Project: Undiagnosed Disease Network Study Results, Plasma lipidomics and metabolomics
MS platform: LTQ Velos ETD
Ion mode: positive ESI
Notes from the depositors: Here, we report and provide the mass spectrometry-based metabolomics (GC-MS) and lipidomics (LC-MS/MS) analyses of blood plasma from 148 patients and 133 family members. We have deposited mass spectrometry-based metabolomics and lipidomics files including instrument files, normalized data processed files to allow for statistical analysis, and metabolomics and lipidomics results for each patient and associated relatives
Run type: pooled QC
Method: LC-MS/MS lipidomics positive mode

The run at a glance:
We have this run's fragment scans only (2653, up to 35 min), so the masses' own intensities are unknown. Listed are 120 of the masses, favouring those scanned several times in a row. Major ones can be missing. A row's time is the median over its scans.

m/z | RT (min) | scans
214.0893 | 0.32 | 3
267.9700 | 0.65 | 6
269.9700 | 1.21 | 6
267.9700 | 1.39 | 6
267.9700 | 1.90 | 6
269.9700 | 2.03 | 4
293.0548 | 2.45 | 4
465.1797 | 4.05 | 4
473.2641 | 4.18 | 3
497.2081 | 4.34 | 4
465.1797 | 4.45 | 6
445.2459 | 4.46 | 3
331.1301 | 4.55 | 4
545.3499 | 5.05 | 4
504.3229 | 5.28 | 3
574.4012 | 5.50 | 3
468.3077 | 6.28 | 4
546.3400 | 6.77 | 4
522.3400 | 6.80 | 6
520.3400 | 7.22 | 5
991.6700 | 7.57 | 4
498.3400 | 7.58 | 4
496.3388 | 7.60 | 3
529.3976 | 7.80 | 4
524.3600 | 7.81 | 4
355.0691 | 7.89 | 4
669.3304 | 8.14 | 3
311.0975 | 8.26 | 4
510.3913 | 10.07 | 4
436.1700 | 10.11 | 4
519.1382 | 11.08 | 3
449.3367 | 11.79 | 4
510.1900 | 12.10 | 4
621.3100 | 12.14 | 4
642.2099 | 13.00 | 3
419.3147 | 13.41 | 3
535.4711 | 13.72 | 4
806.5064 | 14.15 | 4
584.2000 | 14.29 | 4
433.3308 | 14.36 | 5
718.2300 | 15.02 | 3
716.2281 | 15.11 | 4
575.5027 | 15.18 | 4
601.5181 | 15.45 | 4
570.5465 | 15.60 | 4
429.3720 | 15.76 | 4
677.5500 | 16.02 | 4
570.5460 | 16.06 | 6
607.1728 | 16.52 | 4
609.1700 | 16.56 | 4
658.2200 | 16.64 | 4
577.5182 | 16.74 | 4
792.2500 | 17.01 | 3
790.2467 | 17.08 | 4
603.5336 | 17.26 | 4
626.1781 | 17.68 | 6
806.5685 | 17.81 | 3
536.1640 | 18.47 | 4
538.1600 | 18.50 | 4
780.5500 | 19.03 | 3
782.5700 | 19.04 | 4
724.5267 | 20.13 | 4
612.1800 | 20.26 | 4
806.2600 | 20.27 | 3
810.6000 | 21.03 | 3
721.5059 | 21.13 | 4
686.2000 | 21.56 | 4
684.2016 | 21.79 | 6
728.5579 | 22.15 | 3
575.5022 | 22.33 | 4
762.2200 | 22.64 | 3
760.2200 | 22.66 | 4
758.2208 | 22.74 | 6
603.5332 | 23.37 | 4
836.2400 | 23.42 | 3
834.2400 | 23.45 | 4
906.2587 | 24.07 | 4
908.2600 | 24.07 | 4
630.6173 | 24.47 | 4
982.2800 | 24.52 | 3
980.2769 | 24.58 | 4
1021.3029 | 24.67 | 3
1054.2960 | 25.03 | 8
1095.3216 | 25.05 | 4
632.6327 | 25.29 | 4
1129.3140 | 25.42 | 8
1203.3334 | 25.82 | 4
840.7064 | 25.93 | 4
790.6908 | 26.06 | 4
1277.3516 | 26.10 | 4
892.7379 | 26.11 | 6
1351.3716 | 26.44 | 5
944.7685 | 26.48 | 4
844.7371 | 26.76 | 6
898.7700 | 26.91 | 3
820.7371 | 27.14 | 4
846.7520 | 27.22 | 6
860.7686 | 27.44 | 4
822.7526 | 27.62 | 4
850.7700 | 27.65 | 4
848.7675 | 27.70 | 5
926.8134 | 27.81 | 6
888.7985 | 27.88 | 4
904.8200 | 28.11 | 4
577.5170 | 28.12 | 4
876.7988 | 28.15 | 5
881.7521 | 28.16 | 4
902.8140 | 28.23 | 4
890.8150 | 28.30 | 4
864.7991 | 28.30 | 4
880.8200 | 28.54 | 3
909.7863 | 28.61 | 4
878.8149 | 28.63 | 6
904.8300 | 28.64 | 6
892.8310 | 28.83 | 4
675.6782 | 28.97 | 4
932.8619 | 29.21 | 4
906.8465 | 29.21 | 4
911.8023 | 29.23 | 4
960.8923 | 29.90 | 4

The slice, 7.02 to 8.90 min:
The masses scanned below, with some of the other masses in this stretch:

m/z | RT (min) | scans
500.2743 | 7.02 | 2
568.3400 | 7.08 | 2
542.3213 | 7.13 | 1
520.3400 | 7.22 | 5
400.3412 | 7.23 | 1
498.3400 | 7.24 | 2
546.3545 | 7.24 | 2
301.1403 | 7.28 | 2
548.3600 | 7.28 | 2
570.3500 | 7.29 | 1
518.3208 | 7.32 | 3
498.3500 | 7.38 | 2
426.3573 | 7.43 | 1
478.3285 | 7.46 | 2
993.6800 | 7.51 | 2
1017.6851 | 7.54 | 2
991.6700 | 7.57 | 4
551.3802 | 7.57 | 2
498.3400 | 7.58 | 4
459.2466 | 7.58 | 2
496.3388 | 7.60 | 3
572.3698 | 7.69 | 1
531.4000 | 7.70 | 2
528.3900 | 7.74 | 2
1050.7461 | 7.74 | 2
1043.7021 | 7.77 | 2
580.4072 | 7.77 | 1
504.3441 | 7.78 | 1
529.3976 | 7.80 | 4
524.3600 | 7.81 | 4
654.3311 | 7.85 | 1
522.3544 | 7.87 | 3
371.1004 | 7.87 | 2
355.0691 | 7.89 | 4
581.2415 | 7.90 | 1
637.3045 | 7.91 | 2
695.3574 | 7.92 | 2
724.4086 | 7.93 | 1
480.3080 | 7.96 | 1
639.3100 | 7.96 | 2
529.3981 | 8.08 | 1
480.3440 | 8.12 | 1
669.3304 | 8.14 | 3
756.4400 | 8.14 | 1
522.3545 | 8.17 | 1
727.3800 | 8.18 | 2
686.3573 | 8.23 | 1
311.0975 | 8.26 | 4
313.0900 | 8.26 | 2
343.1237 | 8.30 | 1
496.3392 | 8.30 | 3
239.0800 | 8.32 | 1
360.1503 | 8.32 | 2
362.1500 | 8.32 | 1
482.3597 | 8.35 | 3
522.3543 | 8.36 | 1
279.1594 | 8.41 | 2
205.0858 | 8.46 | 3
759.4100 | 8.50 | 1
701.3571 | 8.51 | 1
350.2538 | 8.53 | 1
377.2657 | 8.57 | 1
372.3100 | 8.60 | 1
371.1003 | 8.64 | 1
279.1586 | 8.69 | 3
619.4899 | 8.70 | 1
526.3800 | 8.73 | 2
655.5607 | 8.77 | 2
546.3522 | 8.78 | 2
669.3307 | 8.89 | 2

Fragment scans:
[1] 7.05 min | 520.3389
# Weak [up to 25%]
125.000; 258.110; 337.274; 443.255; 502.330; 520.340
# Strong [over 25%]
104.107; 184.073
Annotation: [M+H]+ of LPC 18:2, C26H50NO7P (rule-based lipid annotation). Double-bond position and branching are not determined.
Assigned peaks: 520.340: C26H51NO7P+ (precursor); 502.330: C26H49NO6P+ loss of H2O; 184.073: C5H15NO4P+; 104.107: C5H14NO+

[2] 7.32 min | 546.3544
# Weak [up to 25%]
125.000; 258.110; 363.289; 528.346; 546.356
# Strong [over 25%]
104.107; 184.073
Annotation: Lipid: LPC 20:3 (C28H52NO7P, [M+H]+).
Assigned peaks: 546.356: C28H53NO7P+ (precursor); 528.346: C28H51NO6P+ loss of H2O; 184.073: C5H15NO4P+; 104.107: C5H14NO+

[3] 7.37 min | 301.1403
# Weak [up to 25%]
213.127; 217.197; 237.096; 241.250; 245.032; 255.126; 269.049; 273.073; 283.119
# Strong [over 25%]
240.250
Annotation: Composition C16H22NaO4+; not identified further. This ion alone may not settle the call. Much of the strong signal is not assigned to this ion.

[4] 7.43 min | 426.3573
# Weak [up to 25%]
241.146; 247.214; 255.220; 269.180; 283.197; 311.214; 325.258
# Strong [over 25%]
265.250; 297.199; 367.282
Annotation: Tentative composition C25H48NO4+.

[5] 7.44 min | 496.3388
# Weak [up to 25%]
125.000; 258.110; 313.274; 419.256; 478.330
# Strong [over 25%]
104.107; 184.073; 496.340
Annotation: Fragments are those of a lysophosphatidylcholine. Mass fits LPC 16:0, C24H50NO7P, as [M+H]+.
Assigned peaks: 496.340: C24H51NO7P+ (precursor); 478.330: C24H49NO6P+ loss of H2O; 184.073: C5H15NO4P+; 104.107: C5H14NO+

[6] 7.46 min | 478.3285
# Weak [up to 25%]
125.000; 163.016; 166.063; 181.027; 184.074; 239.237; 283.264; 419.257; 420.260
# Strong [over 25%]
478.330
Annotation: Composition C24H49NO6P+; not identified further. Estimated probability 0.99.
Assigned peaks: 478.330: C24H49NO6P+ (precursor); 419.257: C21H40O6P+ loss of C3H9N; 184.074: C5H15NO4P+; 181.027: C5H10O5P+; 163.016: C5H8O4P+; 125.000: C2H6O4P+

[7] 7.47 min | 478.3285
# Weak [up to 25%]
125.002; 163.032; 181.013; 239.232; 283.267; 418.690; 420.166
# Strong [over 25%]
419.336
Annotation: Composition C24H49NO6P+; not identified further. A better scan would help confirm this.

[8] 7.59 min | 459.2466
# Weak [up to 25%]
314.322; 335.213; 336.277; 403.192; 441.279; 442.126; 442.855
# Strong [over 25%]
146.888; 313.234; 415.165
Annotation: Tentative composition C21H41NaO7P+. A better scan would help confirm this.

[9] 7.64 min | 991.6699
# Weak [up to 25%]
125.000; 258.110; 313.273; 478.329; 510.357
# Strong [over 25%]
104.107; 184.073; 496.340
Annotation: Appears at about the same time as scan 5, and together they fit one molecule, C24H50NO7P, as [M+H]+ there and [2M+H]+ here. So this ion is probably C48H101N2O14P2+.
Assigned peaks: 184.073: C5H15NO4P+; 104.107: C5H14NO+

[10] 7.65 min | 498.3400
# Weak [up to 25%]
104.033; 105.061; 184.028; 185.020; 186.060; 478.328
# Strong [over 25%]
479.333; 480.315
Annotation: Tentative composition C27H48NO7+. A better scan would help confirm this. Much of the strong signal is not assigned to this ion.

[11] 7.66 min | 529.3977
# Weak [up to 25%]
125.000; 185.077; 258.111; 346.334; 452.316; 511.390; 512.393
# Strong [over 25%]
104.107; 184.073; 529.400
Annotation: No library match. Ranked ion formulas (unconfirmed): C25H58N2O7P+ 0.19. Neutral losses: H2O to 511.390. Low-mass fragments fit 104.107 C5H14NO+.

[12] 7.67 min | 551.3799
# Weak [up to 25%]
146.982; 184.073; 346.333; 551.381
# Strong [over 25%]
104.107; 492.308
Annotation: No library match. Formula: undetermined. Neutral losses: C3H9N to 492.308. Low-mass fragments fit 104.107 C5H14NO+.

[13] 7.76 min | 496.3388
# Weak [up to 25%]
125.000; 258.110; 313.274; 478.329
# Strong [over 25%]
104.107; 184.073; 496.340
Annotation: LPC 16:0, C24H50NO7P, [M+H]+; lysophosphatidylcholine by its class-specific fragments.
Assigned peaks: 496.340: C24H51NO7P+ (precursor); 478.329: C24H49NO6P+ loss of H2O; 184.073: C5H15NO4P+; 104.107: C5H14NO+

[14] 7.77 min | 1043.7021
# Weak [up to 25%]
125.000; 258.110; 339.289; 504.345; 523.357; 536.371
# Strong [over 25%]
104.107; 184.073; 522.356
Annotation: Composition C52H105N2O14P2+; not identified further. Estimated probability 0.99.
Assigned peaks: 184.073: C5H15NO4P+; 104.107: C5H14NO+

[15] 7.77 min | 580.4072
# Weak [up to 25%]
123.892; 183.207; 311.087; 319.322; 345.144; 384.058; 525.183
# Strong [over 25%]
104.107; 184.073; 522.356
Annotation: Tentative composition C28H59N3O7P+. Estimated probability 0.74.
Assigned peaks: 522.356: C26H53NO7P+ loss of C2H6N2; 184.073: C5H15NO4P+; 104.107: C5H14NO+

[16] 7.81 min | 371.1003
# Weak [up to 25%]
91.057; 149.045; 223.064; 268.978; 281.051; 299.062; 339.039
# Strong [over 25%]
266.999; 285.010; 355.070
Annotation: Reads as siloxane background ion. A better scan would help confirm this. Estimated probability 0.93.

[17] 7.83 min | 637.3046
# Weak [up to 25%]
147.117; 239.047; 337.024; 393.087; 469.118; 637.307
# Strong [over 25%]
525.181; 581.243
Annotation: Tentative composition C33H51O8P2+. This ion alone may not settle the call. Estimated probability 0.69.
Assigned peaks: 637.307: C33H51O8P2+ (precursor); 581.243: C29H43O8P2+ loss of C4H8; 525.181: C25H35O8P2+; 393.087: C15H23O8P2+; 337.024: C11H15O8P2+

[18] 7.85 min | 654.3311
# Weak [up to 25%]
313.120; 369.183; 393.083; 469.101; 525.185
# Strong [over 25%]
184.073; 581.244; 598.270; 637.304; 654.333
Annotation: Tentative composition C33H54NO8P2+. A better scan would help confirm this. Estimated probability 0.70.
Assigned peaks: 654.333: C33H54NO8P2+ (precursor); 637.304: C33H51O8P2+ loss of NH3; 598.270: C29H46NO8P2+ loss of C4H8; 581.244: C29H43O8P2+ loss of C4H11N; 369.183: C19H30O5P+; 313.120: C15H22O5P+; 184.073: C5H15NO4P+

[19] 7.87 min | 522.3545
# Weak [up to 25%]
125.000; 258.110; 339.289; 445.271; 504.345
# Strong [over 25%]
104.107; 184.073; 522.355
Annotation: lysophosphatidylcholine; LPC 18:1; C26H52NO7P; [M+H]+. Double-bond position and branching are not determined.
Assigned peaks: 522.355: C26H53NO7P+ (precursor); 504.345: C26H51NO6P+ loss of H2O; 184.073: C5H15NO4P+; 104.107: C5H14NO+

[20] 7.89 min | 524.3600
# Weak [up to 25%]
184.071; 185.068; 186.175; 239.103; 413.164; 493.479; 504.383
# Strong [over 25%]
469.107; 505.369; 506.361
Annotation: Tentative composition C26H53NO7P+. What was isolated is the M+2 isotope of that ion.

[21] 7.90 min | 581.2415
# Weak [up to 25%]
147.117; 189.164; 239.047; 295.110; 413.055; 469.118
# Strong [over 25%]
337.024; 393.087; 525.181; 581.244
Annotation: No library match. Ranked ion formulas (unconfirmed): C29H43O8P2+ 0.14. Neutral losses: C4H8 to 525.181. Low-mass fragments fit 147.117 C11H15+.

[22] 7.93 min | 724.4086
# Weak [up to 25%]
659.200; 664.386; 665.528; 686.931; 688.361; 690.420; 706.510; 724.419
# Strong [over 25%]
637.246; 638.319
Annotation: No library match. Formula: undetermined. Neutral losses: H2S to 690.420, C2H4O2 to 664.386.

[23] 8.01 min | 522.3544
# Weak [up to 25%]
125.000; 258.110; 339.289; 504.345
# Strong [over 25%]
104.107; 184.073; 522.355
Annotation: [M+H]+ of LPC 18:1, C26H52NO7P (rule-based lipid annotation).
Assigned peaks: 522.355: C26H53NO7P+ (precursor); 504.345: C26H51NO6P+ loss of H2O; 184.073: C5H15NO4P+; 104.107: C5H14NO+

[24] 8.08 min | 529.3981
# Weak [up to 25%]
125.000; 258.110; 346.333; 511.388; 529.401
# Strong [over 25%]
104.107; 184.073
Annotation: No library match. Ranked ion formulas (unconfirmed): C25H58N2O7P+ 0.30. Neutral losses: H2O to 511.388. Low-mass fragments fit 104.107 C5H14NO+.

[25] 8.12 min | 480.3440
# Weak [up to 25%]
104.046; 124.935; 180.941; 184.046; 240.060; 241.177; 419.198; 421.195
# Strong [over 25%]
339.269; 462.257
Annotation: Composition C24H51NO6P+; not identified further. A better scan would help confirm this. Much of the strong signal is not assigned to this ion.

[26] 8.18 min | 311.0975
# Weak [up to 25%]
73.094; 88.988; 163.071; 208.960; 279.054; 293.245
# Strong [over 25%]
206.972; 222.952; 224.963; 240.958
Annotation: Reads as siloxane background ion. A better scan would help confirm this. Estimated probability 0.93.

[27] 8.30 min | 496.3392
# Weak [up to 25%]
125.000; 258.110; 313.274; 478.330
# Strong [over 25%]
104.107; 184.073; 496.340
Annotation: Fragments are those of a lysophosphatidylcholine. Mass fits LPC 16:0, C24H50NO7P, as [M+H]+.
Assigned peaks: 496.340: C24H51NO7P+ (precursor); 478.330: C24H49NO6P+ loss of H2O; 184.073: C5H15NO4P+; 104.107: C5H14NO+

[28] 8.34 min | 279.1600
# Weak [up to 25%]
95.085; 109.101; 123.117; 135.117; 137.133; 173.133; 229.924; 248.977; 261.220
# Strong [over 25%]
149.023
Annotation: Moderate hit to Dibutyl phthalate, CCCCOC(=O)c1ccccc1C(=O)OCCCC; C16H22O4 as [M+H]+. The formula is firmer than the structure.
Assigned peaks: 149.023: C8H5O3+; 137.133: C10H17+; 135.117: C10H15+; 123.117: C9H15+; 109.101: C8H13+; 95.085: C7H11+

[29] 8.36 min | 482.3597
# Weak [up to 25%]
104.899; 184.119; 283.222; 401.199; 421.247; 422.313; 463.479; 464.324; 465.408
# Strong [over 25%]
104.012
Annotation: Composition C24H53NO6P+; not identified further. A better scan would help confirm this.

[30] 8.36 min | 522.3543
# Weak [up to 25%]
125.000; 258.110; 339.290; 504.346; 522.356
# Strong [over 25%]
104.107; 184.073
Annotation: Level 3: LPC 18:1 | C26H52NO7P | [M+H]+. Double-bond position and branching are not determined.
Assigned peaks: 522.356: C26H53NO7P+ (precursor); 504.346: C26H51NO6P+ loss of H2O; 184.073: C5H15NO4P+; 104.107: C5H14NO+

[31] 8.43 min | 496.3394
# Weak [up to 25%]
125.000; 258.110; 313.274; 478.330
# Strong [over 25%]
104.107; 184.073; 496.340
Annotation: [M+H]+ of LPC 16:0, C24H50NO7P (rule-based lipid annotation). The spectrum gives chain length, not branching or attachment site.
Assigned peaks: 496.340: C24H51NO7P+ (precursor); 478.330: C24H49NO6P+ loss of H2O; 184.073: C5H15NO4P+; 104.107: C5H14NO+

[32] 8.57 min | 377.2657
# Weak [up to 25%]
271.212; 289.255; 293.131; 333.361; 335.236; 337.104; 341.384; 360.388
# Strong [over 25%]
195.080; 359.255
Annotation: Tentative composition C21H38NaO4+.

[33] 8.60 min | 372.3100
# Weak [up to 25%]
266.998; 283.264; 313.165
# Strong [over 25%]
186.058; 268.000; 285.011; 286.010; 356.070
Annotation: Tentative composition C21H42NO4+. A better scan would help confirm this.

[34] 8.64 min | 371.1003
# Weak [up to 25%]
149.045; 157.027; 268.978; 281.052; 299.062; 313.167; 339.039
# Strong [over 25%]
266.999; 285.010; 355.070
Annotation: Reads as siloxane background ion. A better scan would help confirm this. Estimated probability 0.93.

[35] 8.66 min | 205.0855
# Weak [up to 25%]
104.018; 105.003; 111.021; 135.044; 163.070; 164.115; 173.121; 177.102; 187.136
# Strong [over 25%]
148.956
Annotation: Tentative composition C12H13O3+. A better scan would help confirm this. Much of the strong signal is not assigned to this ion.

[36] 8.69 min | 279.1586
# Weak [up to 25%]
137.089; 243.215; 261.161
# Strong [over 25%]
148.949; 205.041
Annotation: Tentative composition C16H23O4+. Much of the strong signal is not assigned to this ion.

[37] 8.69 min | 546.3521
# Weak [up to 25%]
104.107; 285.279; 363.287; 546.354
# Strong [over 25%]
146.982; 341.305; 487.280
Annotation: Probably LPC 18:0, C26H54NO7P, as [M+Na]+. Estimated probability 0.74.
Assigned peaks: 546.354: C26H54NNaO7P+ (precursor); 487.280: C23H45NaO7P+ loss of C3H9N; 341.305: C21H41O3+; 146.982: C2H5NaO4P+

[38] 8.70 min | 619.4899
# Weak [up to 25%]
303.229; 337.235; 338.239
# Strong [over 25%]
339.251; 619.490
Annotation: Tentative composition C36H68NaO6+. A better scan would help confirm this. Estimated probability 0.82.
Assigned peaks: 619.490: C36H68NaO6+ (precursor); 339.251: C18H36NaO4+; 337.235: C18H34NaO4+

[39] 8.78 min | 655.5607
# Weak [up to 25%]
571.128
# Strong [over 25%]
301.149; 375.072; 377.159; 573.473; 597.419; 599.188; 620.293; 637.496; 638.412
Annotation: Tentative composition C38H75N2O6+. A better scan would help confirm this. Much of the strong signal is not assigned to this ion.

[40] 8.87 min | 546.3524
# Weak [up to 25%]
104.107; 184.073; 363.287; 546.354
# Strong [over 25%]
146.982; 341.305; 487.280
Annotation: LPC 18:0, C26H54NO7P, [M+Na]+ (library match).
Assigned peaks: 546.354: C26H54NNaO7P+ (precursor); 487.280: C23H45NaO7P+ loss of C3H9N; 341.305: C21H41O3+; 146.982: C2H5NaO4P+; 104.107: C5H14NO+

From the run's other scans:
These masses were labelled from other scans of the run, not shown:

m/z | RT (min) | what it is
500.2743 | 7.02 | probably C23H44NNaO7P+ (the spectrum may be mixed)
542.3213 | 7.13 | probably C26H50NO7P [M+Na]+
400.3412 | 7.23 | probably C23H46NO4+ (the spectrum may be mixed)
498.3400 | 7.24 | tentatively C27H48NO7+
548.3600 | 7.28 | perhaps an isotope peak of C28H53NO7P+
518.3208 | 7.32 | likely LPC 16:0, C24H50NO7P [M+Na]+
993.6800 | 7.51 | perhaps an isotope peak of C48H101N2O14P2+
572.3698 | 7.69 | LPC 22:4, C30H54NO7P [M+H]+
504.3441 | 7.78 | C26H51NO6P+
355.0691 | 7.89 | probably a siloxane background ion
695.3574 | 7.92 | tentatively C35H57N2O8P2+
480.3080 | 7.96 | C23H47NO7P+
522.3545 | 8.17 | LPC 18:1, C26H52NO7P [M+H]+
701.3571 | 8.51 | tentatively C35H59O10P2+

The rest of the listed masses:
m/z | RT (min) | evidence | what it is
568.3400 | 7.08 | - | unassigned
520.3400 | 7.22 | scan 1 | LPC 18:2, C26H50NO7P [M+H]+
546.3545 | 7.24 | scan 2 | LPC 20:3, C28H52NO7P [M+H]+
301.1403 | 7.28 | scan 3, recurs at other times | probably C16H22NaO4+ (the spectrum may be mixed) (perhaps background, or a peak's tail)
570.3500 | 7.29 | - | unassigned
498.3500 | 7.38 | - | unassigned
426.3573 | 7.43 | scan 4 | tentatively C25H48NO4+
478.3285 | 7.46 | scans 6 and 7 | C24H49NO6P+
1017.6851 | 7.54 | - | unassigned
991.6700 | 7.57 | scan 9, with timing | probably [2M+H]+ of the molecule that gives 496.3388 (LPC 16:0)
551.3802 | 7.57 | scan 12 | unassigned
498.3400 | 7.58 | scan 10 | tentatively C27H48NO7+ (the spectrum may be mixed)
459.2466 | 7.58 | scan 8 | tentatively C21H41NaO7P+
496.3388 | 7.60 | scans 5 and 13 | LPC 16:0, C24H50NO7P [M+H]+
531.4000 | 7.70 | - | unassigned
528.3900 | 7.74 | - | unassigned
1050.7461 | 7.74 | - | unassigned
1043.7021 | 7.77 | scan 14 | C52H105N2O14P2+
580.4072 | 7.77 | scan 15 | tentatively C28H59N3O7P+
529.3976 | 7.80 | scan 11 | unassigned
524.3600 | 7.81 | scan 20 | perhaps an isotope peak of C26H53NO7P+
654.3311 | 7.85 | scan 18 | tentatively C33H54NO8P2+
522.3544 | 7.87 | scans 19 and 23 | LPC 18:1, C26H52NO7P [M+H]+
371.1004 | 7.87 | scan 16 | probably a siloxane background ion
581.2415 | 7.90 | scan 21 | unassigned
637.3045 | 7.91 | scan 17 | tentatively C33H51O8P2+
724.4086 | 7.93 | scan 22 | unassigned
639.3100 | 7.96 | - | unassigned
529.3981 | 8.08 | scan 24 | unassigned
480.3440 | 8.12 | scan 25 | probably C24H51NO6P+ (the spectrum may be mixed)
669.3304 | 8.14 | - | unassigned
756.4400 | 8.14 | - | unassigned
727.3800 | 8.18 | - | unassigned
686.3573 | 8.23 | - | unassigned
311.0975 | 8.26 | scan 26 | probably a siloxane background ion
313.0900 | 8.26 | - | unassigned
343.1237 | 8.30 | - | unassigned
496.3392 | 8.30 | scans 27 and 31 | LPC 16:0, C24H50NO7P [M+H]+
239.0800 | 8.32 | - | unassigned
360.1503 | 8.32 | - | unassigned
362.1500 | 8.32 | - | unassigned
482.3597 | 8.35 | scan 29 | probably C24H53NO6P+
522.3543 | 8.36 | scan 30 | LPC 18:1, C26H52NO7P [M+H]+
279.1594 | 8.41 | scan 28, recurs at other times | tentatively Dibutyl phthalate or an isomer, C16H22O4 [M+H]+, usually a lab contaminant (perhaps background, or a peak's tail)
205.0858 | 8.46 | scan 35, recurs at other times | tentatively C12H13O3+ (the spectrum may be mixed) (perhaps background, or a peak's tail)
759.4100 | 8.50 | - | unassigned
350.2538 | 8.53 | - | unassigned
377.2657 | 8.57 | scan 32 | tentatively C21H38NaO4+
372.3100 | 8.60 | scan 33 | tentatively C21H42NO4+
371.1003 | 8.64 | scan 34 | probably a siloxane background ion
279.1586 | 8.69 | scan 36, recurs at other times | tentatively C16H23O4+ (the spectrum may be mixed) (perhaps background, or a peak's tail)
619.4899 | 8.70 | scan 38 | tentatively C36H68NaO6+
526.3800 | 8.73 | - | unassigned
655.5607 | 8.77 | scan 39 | tentatively C38H75N2O6+ (the spectrum may be mixed)
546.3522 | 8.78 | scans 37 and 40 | likely LPC 18:0, C26H54NO7P [M+Na]+
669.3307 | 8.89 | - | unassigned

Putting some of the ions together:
- At 7.60 min, 2 masses probably come from one molecule, LPC 16:0 (C24H50NO7P): 496.3388 [M+H]+ and 991.6700 [2M+H]+.